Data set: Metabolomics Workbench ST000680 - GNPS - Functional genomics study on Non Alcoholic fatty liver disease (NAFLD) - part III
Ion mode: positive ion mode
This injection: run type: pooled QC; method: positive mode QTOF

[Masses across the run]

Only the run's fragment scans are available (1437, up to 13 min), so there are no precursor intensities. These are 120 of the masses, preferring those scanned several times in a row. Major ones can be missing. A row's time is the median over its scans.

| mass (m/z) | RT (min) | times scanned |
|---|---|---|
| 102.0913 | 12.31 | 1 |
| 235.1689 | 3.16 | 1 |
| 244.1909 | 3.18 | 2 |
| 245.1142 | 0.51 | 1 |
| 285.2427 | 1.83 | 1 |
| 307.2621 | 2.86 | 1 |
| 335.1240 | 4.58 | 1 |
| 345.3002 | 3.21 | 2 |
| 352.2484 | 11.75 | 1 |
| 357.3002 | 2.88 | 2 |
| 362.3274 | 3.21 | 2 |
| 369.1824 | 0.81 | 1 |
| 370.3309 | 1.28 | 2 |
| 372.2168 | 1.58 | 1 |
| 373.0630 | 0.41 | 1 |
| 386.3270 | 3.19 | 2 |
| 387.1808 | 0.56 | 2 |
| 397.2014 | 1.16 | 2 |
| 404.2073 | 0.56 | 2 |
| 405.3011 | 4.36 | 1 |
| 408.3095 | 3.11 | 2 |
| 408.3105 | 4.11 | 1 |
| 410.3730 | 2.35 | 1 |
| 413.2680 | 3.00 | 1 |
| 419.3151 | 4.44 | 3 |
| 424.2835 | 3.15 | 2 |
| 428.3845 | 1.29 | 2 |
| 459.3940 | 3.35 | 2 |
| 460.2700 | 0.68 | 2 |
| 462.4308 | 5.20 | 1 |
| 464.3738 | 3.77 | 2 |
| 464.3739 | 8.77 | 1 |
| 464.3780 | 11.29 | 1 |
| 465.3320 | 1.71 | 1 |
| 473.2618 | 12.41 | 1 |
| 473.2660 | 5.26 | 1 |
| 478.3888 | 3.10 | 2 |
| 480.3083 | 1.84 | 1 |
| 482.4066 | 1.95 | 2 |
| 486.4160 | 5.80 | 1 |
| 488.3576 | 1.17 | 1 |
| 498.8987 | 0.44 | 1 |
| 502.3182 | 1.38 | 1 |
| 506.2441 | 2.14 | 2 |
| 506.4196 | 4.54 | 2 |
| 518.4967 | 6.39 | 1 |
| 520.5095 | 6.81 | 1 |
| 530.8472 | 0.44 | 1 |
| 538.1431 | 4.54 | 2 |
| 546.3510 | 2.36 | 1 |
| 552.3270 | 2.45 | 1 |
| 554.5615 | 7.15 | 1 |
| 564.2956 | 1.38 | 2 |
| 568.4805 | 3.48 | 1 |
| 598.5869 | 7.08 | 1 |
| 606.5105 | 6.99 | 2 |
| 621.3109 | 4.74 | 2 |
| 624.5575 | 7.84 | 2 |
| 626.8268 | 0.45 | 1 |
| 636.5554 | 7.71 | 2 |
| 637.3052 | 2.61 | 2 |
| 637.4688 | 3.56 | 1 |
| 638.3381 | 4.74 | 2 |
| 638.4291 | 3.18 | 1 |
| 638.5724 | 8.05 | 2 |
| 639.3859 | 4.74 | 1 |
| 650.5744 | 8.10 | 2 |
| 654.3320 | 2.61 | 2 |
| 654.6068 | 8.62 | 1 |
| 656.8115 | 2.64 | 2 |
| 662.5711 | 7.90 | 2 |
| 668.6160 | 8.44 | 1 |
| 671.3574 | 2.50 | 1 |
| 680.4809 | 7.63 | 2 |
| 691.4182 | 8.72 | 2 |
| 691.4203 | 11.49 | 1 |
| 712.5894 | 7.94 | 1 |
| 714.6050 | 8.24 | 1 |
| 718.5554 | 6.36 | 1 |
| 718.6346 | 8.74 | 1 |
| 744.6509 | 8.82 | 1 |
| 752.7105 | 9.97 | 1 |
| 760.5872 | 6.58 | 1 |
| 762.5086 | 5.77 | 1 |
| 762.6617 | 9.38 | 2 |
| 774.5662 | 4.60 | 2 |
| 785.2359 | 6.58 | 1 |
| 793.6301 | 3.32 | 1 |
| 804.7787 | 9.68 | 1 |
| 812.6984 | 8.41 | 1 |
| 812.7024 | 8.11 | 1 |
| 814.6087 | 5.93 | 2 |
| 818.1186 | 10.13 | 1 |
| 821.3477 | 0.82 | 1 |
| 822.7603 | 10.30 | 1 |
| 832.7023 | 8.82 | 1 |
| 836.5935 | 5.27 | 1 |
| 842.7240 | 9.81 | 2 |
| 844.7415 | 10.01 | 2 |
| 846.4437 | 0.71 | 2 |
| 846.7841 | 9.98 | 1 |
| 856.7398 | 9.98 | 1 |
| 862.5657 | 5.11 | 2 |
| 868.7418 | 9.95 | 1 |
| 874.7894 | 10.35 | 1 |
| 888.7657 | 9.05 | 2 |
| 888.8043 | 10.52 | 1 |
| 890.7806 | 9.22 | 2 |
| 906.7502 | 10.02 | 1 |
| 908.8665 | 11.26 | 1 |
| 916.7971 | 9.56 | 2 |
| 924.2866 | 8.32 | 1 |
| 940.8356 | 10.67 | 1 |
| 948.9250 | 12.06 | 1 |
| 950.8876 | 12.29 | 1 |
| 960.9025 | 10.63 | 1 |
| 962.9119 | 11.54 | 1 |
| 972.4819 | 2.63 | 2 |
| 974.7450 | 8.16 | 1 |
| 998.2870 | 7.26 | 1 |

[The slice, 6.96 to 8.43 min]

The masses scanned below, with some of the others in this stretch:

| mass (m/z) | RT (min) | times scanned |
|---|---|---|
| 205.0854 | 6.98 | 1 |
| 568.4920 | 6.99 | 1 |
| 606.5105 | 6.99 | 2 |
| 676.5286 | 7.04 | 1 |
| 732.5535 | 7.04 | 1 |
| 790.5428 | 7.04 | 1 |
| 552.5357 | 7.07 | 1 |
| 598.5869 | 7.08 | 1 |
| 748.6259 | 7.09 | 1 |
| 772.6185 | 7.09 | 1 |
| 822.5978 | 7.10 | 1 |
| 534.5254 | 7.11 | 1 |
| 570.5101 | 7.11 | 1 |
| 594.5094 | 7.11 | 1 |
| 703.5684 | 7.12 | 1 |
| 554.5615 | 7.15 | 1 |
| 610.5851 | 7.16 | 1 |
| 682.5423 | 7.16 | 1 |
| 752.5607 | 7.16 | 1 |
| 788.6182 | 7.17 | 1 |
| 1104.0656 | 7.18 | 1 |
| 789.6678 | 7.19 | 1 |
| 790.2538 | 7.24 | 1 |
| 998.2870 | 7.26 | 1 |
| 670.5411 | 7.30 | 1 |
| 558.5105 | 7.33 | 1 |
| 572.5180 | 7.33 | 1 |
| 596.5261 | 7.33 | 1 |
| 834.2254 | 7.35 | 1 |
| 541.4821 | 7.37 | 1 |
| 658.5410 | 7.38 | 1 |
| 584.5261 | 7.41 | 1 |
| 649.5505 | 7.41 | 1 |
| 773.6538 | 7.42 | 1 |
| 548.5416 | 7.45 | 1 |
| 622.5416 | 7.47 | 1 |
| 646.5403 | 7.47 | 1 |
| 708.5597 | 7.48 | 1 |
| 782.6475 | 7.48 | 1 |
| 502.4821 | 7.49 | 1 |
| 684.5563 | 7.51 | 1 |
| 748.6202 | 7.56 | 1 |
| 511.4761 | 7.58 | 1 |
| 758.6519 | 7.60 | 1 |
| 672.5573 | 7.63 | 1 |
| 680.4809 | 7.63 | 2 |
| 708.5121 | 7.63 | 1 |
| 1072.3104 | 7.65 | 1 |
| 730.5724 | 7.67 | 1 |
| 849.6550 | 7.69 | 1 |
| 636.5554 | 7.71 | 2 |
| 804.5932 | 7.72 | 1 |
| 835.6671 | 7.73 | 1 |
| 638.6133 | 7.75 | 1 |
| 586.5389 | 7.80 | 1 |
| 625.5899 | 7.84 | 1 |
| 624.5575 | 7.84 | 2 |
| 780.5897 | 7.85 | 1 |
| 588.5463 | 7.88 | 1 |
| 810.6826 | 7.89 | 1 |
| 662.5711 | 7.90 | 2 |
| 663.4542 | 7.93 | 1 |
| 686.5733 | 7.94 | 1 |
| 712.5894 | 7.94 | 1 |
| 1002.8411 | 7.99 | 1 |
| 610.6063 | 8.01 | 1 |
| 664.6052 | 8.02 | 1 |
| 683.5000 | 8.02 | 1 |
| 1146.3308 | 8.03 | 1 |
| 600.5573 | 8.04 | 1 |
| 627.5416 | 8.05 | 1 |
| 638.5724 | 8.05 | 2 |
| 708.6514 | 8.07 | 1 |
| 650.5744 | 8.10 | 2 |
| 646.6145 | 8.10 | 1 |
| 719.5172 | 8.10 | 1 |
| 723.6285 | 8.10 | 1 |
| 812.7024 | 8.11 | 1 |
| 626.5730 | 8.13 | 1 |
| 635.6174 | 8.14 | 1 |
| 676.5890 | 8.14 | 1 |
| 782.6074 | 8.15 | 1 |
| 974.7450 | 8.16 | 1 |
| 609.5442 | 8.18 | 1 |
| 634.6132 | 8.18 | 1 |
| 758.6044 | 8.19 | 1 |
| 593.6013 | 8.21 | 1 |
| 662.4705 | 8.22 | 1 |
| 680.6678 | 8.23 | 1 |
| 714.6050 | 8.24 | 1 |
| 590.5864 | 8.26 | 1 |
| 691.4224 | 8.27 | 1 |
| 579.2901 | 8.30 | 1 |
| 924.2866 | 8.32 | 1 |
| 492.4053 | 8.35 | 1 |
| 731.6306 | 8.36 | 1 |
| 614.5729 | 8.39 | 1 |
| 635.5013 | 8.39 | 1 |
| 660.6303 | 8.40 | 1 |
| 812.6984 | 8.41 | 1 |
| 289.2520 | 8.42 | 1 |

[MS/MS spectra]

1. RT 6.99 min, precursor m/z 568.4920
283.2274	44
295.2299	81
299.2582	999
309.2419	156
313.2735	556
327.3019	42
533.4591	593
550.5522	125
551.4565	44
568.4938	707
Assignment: Fragments are those of a diacylglycerol. Mass fits DG 31:2, C34H62O5, as [M+NH4]+.
Peak formulas, by exact mass:
- 283.2274 = C17H31O3+
- 299.2582 = C18H35O3+
- 309.2419 = C19H33O3+
- 313.2735 = C19H37O3+
- 533.4591 = C34H61O4+
- 568.4938 = precursor

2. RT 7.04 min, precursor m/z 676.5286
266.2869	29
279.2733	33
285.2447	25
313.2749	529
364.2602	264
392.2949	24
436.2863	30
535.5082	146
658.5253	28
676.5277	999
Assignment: A weak lead: PE O-32:1, C37H74NO7P, [M+H]+. (p = 0.62).
Peak formulas, by exact mass:
- 313.2749 = C19H37O3+
- 364.2602 = C18H39NO4P+
- 392.2949 = C20H43NO4P+
- 535.5082 = C35H67O3+
- 676.5277 = precursor

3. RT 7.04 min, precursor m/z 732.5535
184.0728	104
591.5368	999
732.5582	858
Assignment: The ion is C40H79NO8P+. (p = 0.99).
Peak formulas, by exact mass:
- 184.0728 = C5H15NO4P+
- 591.5368 = C38H71O4+
- 732.5582 = precursor

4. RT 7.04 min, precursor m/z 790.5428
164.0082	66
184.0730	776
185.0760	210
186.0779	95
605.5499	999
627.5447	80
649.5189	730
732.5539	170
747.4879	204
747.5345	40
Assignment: Best ion formula, uncertain: C45H77NO8P+. A better scan would help confirm this. (p = 0.76).
Peak formulas, by exact mass:
- 184.0730 = C5H15NO4P+
- 605.5499 = C39H73O4+
- 649.5189 = C43H69O4+
- 747.4879 = C42H70NO8P+•
- 747.5345 = C44H76O7P+

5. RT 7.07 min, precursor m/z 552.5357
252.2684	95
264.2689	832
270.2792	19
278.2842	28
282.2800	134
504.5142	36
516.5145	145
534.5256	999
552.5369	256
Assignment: Level 3: Cer 18:1;O2/17:0 | C35H69NO3 | [M+H]+.
Peak formulas, by exact mass:
- 252.2684 = C17H34N+
- 264.2689 = C18H34N+
- 282.2800 = C18H36NO+
- 516.5145 = C35H66NO+
- 534.5256 = C35H68NO2+
- 552.5369 = precursor

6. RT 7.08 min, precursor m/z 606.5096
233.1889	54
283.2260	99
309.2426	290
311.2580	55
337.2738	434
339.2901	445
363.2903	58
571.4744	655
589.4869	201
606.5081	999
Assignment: diacylglycerol; DG 34:4; C37H64O5; [M+NH4]+.
Peak formulas, by exact mass:
- 233.1889 = C16H25O+
- 283.2260 = C17H31O3+
- 309.2426 = C19H33O3+
- 311.2580 = C19H35O3+
- 337.2738 = C21H37O3+
- 339.2901 = C21H39O3+
- 363.2903 = C23H39O3+
- 571.4744 = C37H63O4+
- 589.4869 = C37H65O5+
- 606.5081 = precursor

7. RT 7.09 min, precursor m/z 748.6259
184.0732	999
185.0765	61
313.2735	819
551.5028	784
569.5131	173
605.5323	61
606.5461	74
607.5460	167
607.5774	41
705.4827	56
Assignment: [M+H]+ of PC O-34:0, C42H86NO7P (rule-based lipid annotation).
Peak formulas, by exact mass:
- 184.0732 = C5H15NO4P+
- 313.2735 = C19H37O3+
- 551.5028 = C35H67O4+
- 607.5460 = C35H76O5P+

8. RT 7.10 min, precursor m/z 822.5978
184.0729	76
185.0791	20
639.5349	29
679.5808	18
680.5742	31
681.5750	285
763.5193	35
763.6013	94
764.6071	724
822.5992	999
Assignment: The ion is best explained as C47H85NO8P+.
Peak formulas, by exact mass:
- 184.0729 = C5H15NO4P+
- 680.5742 = C41H79NO4P+
- 763.6013 = C46H84O6P+
- 822.5992 = precursor

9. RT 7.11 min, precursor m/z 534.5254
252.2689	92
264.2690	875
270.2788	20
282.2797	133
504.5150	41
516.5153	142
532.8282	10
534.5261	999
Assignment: Appears at about the same time as scan 5, and together they fit one molecule, C35H69NO3, as [M+H]+ there and [M+H-H2O]+ here. The ion is then C35H68NO2+.
Peak formulas, by exact mass:
- 252.2689 = C17H34N+
- 264.2690 = C18H34N+
- 282.2797 = C18H36NO+
- 504.5150 = C34H66NO+
- 516.5153 = C35H66NO+
- 534.5261 = precursor

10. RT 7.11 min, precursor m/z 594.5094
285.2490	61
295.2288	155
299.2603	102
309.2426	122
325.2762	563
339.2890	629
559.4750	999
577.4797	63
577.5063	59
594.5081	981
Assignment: The ion is C36H68NO5+. (p = 0.98).
Peak formulas, by exact mass:
- 299.2603 = C21H33N+•
- 309.2426 = C19H33O3+
- 325.2762 = C23H35N+•
- 339.2890 = C21H39O3+
- 559.4750 = C36H63O4+
- 577.4797 = C36H65O5+
- 594.5081 = precursor

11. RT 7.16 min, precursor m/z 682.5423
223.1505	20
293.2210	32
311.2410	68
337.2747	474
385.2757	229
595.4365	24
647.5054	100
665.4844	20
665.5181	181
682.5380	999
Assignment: diacylglycerol; DG 18:2_22:6; C43H68O5; [M+NH4]+.
Peak formulas, by exact mass:
- 337.2747 = C21H37O3+
- 385.2757 = C25H37O3+
- 595.4365 = C38H59O5+
- 647.5054 = C43H67O4+
- 665.5181 = C43H69O5+
- 682.5380 = precursor

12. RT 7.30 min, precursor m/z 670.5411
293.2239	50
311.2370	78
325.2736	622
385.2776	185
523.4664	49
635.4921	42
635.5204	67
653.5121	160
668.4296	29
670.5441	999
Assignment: Best ion formula, uncertain: C42H72NO5+.
Peak formulas, by exact mass:
- 311.2370 = C22H31O+
- 325.2736 = C20H37O3+
- 653.5121 = C42H69O5+
- 670.5441 = precursor

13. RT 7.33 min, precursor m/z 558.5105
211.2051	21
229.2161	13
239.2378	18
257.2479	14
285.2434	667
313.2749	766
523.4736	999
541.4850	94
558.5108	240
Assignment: The fragments point to diacylglycerol: DG 14:0_16:0, C33H64O5, [M+NH4]+. The spectrum gives chain length, not branching or attachment site.
Peak formulas, by exact mass:
- 285.2434 = C17H33O3+
- 313.2749 = C19H37O3+
- 523.4736 = C33H63O4+
- 541.4850 = C33H65O5+
- 558.5108 = precursor

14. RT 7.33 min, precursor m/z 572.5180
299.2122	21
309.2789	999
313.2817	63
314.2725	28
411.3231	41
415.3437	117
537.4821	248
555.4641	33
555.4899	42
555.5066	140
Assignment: Mass differences fit H2O + NH3 to 537.4821. Tentative formulas, best first: C36H66N3O2+, score 0.35. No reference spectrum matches.

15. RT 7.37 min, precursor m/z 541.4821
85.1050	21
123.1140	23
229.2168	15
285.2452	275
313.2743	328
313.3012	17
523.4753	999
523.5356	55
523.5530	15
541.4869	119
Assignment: Elutes with scan 13, and the two masses fit one molecule, C33H64O5, as [M+NH4]+ there and [M+H]+ here. So this ion is probably C33H65O5+.
Peak formulas, by exact mass:
- 313.2743 = C19H37O3+
- 523.4753 = C33H63O4+
- 541.4869 = precursor

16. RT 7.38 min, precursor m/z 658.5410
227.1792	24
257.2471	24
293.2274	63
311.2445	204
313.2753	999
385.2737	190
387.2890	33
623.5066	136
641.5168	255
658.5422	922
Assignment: The ion is C41H72NO5+. (p = 1.00). Class: Glycerolipids.
Peak formulas, by exact mass:
- 293.2274 = C22H29+
- 313.2753 = C19H37O3+
- 385.2737 = C25H37O3+
- 623.5066 = C41H67O4+
- 641.5168 = C41H69O5+
- 658.5422 = precursor

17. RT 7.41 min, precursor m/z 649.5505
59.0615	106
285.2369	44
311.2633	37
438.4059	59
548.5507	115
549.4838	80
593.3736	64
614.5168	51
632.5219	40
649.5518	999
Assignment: Mass differences fit NH3 to 632.5219. Fragments with one fitting formula: 59.0615 C2H7N2+. No confident formula. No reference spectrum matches.

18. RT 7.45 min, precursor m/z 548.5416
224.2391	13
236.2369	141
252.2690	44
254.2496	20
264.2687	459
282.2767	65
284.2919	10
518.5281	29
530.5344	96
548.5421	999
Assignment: Cer 36:1;O2, C36H71NO3, [M+H-H2O]+; ceramide by its class-specific fragments. Only the total of carbons and double bonds is known.
Peak formulas, by exact mass:
- 236.2369 = C16H30N+
- 252.2690 = C17H34N+
- 254.2496 = C16H32NO+
- 264.2687 = C18H34N+
- 518.5281 = C35H68NO+
- 548.5421 = precursor

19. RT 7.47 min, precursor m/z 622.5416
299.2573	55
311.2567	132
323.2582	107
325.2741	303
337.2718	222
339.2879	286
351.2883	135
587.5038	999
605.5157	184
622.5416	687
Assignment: Lipid: DG 35:3 (C38H68O5, [M+NH4]+). Sum composition; the individual chains are not resolved.
Peak formulas, by exact mass:
- 299.2573 = C18H35O3+
- 311.2567 = C19H35O3+
- 323.2582 = C20H35O3+
- 325.2741 = C20H37O3+
- 337.2718 = C21H37O3+
- 339.2879 = C21H39O3+
- 351.2883 = C22H39O3+
- 587.5038 = C38H67O4+
- 605.5157 = C38H69O5+

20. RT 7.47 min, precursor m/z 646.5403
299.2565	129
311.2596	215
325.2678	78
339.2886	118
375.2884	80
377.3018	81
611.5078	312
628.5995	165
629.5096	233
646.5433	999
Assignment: [M+NH4]+ of DG 37:5, C40H68O5 (rule-based lipid annotation).
Peak formulas, by exact mass:
- 299.2565 = C18H35O3+
- 311.2596 = C19H35O3+
- 339.2886 = C21H39O3+
- 375.2884 = C24H39O3+
- 611.5078 = C40H67O4+
- 629.5096 = C40H69O5+
- 646.5433 = precursor

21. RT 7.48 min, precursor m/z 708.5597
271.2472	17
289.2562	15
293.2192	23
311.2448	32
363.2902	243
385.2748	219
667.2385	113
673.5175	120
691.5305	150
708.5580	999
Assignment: Level 3: DG 20:3_22:6 | C45H70O5 | [M+NH4]+.
Peak formulas, by exact mass:
- 363.2902 = C23H39O3+
- 385.2748 = C25H37O3+
- 673.5175 = C45H69O4+
- 691.5305 = C45H71O5+
- 708.5580 = precursor

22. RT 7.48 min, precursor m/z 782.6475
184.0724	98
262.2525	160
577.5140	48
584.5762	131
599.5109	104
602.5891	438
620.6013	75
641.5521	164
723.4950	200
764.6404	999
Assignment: C46H88NO8+; most likely C46H87NO8 as [M+H]+. No structure assigned. (p = 0.96). Class: Sphingolipids.
Peak formulas, by exact mass:
- 262.2525 = C18H32N+
- 584.5762 = C40H74NO+
- 602.5891 = C40H76NO2+
- 620.6013 = C40H78NO3+
- 764.6404 = C46H86NO7+

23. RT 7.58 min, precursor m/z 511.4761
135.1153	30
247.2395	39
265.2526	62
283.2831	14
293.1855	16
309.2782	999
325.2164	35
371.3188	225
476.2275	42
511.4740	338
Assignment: Tentative formulas, best first: C32H63O4+, score 0.12. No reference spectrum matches.

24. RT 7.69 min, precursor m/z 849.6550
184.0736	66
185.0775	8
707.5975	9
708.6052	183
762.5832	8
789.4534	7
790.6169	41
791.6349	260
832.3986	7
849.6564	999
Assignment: A weak lead: PC O-42:6, C50H90NO7P, [M+H]+. The selected precursor is its M+1 isotope peak. (p = 0.68)

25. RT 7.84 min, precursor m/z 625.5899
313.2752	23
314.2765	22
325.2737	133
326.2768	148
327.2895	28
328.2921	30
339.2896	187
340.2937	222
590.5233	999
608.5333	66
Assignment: Tentative formulas, best first: C38H77N2O4+, score 0.11. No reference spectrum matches.

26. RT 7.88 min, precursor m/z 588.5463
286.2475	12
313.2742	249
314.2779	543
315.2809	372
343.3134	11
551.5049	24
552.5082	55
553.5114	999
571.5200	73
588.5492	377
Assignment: Best ion formula, uncertain: C35H72NO5+. The selected precursor is its M+2 isotope peak.

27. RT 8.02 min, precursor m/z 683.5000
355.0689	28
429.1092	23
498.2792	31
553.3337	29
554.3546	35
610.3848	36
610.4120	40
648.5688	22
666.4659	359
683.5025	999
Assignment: Best ion formula, uncertain: C41H72KO5+. This ion alone may not settle the call.

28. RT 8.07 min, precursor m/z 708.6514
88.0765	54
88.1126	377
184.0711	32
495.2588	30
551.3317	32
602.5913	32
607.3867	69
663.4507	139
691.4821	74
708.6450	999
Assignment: Fragments with one fitting formula: 88.1126 C5H14N+, 88.0765 C4H10NO+. No confident formula. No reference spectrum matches.

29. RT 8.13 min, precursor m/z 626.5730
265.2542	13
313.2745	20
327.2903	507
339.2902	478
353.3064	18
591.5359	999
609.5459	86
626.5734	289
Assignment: diacylglycerol; DG 17:0_18:1; C38H72O5; [M+NH4]+.
Peak formulas, by exact mass:
- 327.2903 = C20H39O3+
- 339.2902 = C21H39O3+
- 591.5359 = C38H71O4+
- 609.5459 = C38H73O5+
- 626.5734 = precursor

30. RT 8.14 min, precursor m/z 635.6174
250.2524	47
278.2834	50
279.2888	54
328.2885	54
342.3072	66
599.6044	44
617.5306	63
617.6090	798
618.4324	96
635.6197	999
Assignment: A weak lead: Cer 41:2;O2, C41H79NO3, [M+H]+. The selected precursor is its M+1 isotope peak. (p = 0.86)

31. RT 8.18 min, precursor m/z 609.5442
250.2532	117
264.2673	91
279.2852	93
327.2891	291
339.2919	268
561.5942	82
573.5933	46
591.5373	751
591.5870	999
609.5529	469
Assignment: Elutes with scan 29, and together they fit one molecule, C38H72O5, as [M+NH4]+ there and [M+H]+ here. So this ion is probably C38H73O5+.

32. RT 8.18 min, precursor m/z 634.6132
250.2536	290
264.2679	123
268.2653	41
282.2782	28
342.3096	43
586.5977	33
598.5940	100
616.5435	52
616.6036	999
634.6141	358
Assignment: C41H80NO3+; most likely C41H79NO3 as [M+H]+. No structure assigned. (p = 0.98).
Peak formulas, by exact mass:
- 250.2536 = C17H32N+
- 264.2679 = C18H34N+
- 268.2653 = C17H34NO+
- 598.5940 = C41H76NO+
- 616.6036 = C41H78NO2+
- 634.6141 = precursor

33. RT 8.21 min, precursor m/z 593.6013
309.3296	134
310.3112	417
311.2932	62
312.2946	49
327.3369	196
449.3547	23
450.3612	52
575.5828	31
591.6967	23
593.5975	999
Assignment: [M+H]+ of C38H76N2O2; probably CCCCCCCCCCCCCCCCCC(=O)NCCNC(=O)CCCCCCCCCCCCCCCCC or a near isomer. (p = 0.72).
Peak formulas, by exact mass:
- 310.3112 = C20H40NO+
- 311.2932 = C20H39O2+
- 327.3369 = C20H43N2O+
- 593.5975 = precursor

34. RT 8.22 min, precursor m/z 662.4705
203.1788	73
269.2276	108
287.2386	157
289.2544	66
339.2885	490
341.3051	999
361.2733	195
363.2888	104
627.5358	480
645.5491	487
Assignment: Best ion formula, uncertain: C31H68NO13+. The call may need more than this one scan. (p = 0.57).
Peak formulas, by exact mass:
- 203.1788 = C15H23+
- 269.2276 = C20H29+
- 287.2386 = C20H31O+
- 289.2544 = C20H33O+
- 339.2885 = C21H39O3+
- 341.3051 = C21H41O3+
- 361.2733 = C23H37O3+
- 363.2888 = C23H39O3+

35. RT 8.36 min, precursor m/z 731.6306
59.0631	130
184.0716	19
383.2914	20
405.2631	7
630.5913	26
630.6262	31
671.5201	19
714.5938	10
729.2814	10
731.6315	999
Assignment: The ion is C45H83N2O5+. This ion alone may not settle the call.

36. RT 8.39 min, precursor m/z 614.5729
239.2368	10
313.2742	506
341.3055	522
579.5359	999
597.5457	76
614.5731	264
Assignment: Lipid: DG 16:0_18:0 (C37H72O5, [M+NH4]+).
Peak formulas, by exact mass:
- 313.2742 = C19H37O3+
- 341.3055 = C21H41O3+
- 579.5359 = C37H71O4+
- 597.5457 = C37H73O5+
- 614.5731 = precursor

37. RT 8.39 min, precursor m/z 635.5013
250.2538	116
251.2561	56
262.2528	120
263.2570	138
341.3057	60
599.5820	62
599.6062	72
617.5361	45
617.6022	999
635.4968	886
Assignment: Appears at about the same time as scan 36, and the two masses fit one molecule, C37H72O5, as [M+NH4]+ there and [M+K]+ here. The ion is then C37H72KO5+.

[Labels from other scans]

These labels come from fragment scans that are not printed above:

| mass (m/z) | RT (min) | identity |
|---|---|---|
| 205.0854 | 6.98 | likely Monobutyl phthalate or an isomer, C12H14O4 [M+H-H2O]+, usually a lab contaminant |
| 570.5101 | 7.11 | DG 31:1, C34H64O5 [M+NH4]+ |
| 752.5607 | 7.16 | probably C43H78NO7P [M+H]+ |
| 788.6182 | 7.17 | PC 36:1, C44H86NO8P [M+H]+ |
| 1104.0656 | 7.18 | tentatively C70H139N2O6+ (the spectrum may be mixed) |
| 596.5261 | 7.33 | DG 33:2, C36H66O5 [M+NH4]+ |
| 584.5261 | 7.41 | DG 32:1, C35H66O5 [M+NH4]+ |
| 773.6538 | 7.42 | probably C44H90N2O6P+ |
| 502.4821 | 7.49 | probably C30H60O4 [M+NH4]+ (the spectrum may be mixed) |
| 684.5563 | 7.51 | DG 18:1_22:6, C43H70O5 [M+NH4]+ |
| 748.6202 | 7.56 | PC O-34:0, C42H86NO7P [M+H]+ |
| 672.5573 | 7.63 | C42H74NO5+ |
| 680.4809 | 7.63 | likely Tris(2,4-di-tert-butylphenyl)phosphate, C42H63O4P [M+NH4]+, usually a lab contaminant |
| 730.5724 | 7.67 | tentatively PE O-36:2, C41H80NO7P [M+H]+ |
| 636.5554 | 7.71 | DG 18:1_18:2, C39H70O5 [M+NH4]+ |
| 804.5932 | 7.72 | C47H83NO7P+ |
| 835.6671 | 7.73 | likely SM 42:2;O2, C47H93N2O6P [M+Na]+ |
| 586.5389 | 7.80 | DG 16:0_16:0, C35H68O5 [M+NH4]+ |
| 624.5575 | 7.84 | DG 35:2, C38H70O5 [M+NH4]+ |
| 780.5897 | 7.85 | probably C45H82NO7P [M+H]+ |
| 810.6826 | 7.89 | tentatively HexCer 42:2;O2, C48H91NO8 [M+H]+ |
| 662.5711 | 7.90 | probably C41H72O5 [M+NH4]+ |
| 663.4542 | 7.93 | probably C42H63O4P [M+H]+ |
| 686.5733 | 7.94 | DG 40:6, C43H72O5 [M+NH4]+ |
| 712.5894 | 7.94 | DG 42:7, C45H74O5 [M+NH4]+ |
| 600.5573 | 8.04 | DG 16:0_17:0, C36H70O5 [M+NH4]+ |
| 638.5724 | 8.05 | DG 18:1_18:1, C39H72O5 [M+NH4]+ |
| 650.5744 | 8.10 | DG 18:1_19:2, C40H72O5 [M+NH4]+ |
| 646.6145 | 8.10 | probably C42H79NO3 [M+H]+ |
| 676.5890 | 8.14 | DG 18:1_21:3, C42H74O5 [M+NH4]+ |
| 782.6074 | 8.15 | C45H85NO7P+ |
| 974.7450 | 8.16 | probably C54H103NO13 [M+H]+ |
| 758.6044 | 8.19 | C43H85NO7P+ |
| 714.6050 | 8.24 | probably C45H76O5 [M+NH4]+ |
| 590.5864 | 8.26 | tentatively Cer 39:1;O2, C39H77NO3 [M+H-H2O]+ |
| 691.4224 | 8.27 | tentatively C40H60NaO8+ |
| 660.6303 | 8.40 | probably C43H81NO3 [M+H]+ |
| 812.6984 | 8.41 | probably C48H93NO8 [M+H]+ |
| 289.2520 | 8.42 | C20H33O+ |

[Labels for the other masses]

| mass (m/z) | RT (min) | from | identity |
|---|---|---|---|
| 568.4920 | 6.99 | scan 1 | DG 31:2, C34H62O5 [M+NH4]+ |
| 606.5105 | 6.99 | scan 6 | DG 34:4, C37H64O5 [M+NH4]+ |
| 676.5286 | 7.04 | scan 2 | tentatively PE O-32:1, C37H74NO7P [M+H]+ |
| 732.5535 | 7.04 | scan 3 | C40H79NO8P+ |
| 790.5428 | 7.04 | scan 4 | tentatively C45H77NO8P+ |
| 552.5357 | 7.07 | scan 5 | Cer 18:1;O2/17:0, C35H69NO3 [M+H]+ |
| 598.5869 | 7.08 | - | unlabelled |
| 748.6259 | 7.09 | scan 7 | PC O-34:0, C42H86NO7P [M+H]+ |
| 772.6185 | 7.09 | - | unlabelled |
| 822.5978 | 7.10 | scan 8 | C47H85NO8P+ |
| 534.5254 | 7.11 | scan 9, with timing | probably [M+H-H2O]+ of the molecule that gives 552.5357 (Cer 18:1;O2/17:0) |
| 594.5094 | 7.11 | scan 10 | C36H68NO5+ |
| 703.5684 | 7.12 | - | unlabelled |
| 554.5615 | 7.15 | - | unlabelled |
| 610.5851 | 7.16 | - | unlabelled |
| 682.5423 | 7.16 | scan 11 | DG 18:2_22:6, C43H68O5 [M+NH4]+ |
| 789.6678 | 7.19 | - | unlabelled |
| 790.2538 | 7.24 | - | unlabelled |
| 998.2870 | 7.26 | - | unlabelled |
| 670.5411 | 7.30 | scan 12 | tentatively C42H72NO5+ |
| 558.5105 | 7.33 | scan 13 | DG 14:0_16:0, C33H64O5 [M+NH4]+ |
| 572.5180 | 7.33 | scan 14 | unlabelled |
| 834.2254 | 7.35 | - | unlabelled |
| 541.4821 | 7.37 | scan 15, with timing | probably [M+H]+ of the molecule that gives 558.5105 (DG 14:0_16:0) |
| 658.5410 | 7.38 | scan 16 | C41H72NO5+ |
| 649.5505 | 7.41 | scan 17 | unlabelled |
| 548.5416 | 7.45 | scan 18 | Cer 36:1;O2, C36H71NO3 [M+H-H2O]+ |
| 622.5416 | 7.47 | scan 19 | DG 35:3, C38H68O5 [M+NH4]+ |
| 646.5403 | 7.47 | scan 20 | DG 37:5, C40H68O5 [M+NH4]+ |
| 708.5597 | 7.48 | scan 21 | DG 20:3_22:6, C45H70O5 [M+NH4]+ |
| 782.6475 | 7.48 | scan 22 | probably C46H87NO8 [M+H]+ |
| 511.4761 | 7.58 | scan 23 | unlabelled |
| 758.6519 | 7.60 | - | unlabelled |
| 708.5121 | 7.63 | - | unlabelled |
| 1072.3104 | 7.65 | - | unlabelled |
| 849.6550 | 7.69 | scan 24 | perhaps an isotope peak of C50H91NO7P+ |
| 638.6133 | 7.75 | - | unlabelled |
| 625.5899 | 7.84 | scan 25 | unlabelled |
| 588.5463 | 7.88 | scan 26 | perhaps an isotope peak of C35H72NO5+ |
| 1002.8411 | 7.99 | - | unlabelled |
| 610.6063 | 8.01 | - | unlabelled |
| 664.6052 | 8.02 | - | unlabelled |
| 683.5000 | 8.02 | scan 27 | tentatively C41H72KO5+ |
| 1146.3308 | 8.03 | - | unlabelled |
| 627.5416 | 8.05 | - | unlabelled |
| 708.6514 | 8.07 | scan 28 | unlabelled |
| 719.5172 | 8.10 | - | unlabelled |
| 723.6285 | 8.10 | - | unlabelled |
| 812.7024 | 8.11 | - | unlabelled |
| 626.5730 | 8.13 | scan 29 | DG 17:0_18:1, C38H72O5 [M+NH4]+ |
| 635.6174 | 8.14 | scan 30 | perhaps an isotope peak of C41H80NO3+ |
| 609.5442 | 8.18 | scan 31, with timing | probably [M+H]+ of the molecule that gives 626.5730 (DG 17:0_18:1) |
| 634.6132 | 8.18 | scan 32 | probably C41H79NO3 [M+H]+ |
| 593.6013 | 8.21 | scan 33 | likely CCCCCCCCCCCCCCCCCC(=O)NCCNC(=O)CCCCCCCCCCCCCCCCC or an isomer, C38H76N2O2 [M+H]+, usually a lab contaminant |
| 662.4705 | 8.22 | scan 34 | tentatively C31H68NO13+ |
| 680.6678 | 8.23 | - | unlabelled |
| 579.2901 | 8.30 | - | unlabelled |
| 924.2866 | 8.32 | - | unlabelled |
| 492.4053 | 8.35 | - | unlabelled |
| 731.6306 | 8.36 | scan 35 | probably C45H83N2O5+ |
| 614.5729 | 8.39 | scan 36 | DG 16:0_18:0, C37H72O5 [M+NH4]+ |
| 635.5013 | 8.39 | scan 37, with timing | probably [M+K]+ of the molecule that gives 614.5729 (DG 16:0_18:0) |

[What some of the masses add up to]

- At 7.07 min, 2 masses probably come from one molecule, Cer 18:1;O2/17:0 (C35H69NO3): 552.5357 [M+H]+ and 534.5254 [M+H-H2O]+.
- At 7.33 min, 2 masses probably come from one molecule, DG 14:0_16:0 (C33H64O5): 558.5105 [M+NH4]+ and 541.4821 [M+H]+.
- At 8.13 min, 2 masses probably come from one molecule, DG 17:0_18:1 (C38H72O5): 626.5730 [M+NH4]+ and 609.5442 [M+H]+.
- At 8.39 min, 2 masses probably come from one molecule, DG 16:0_18:0 (C37H72O5): 614.5729 [M+NH4]+ and 635.5013 [M+K]+.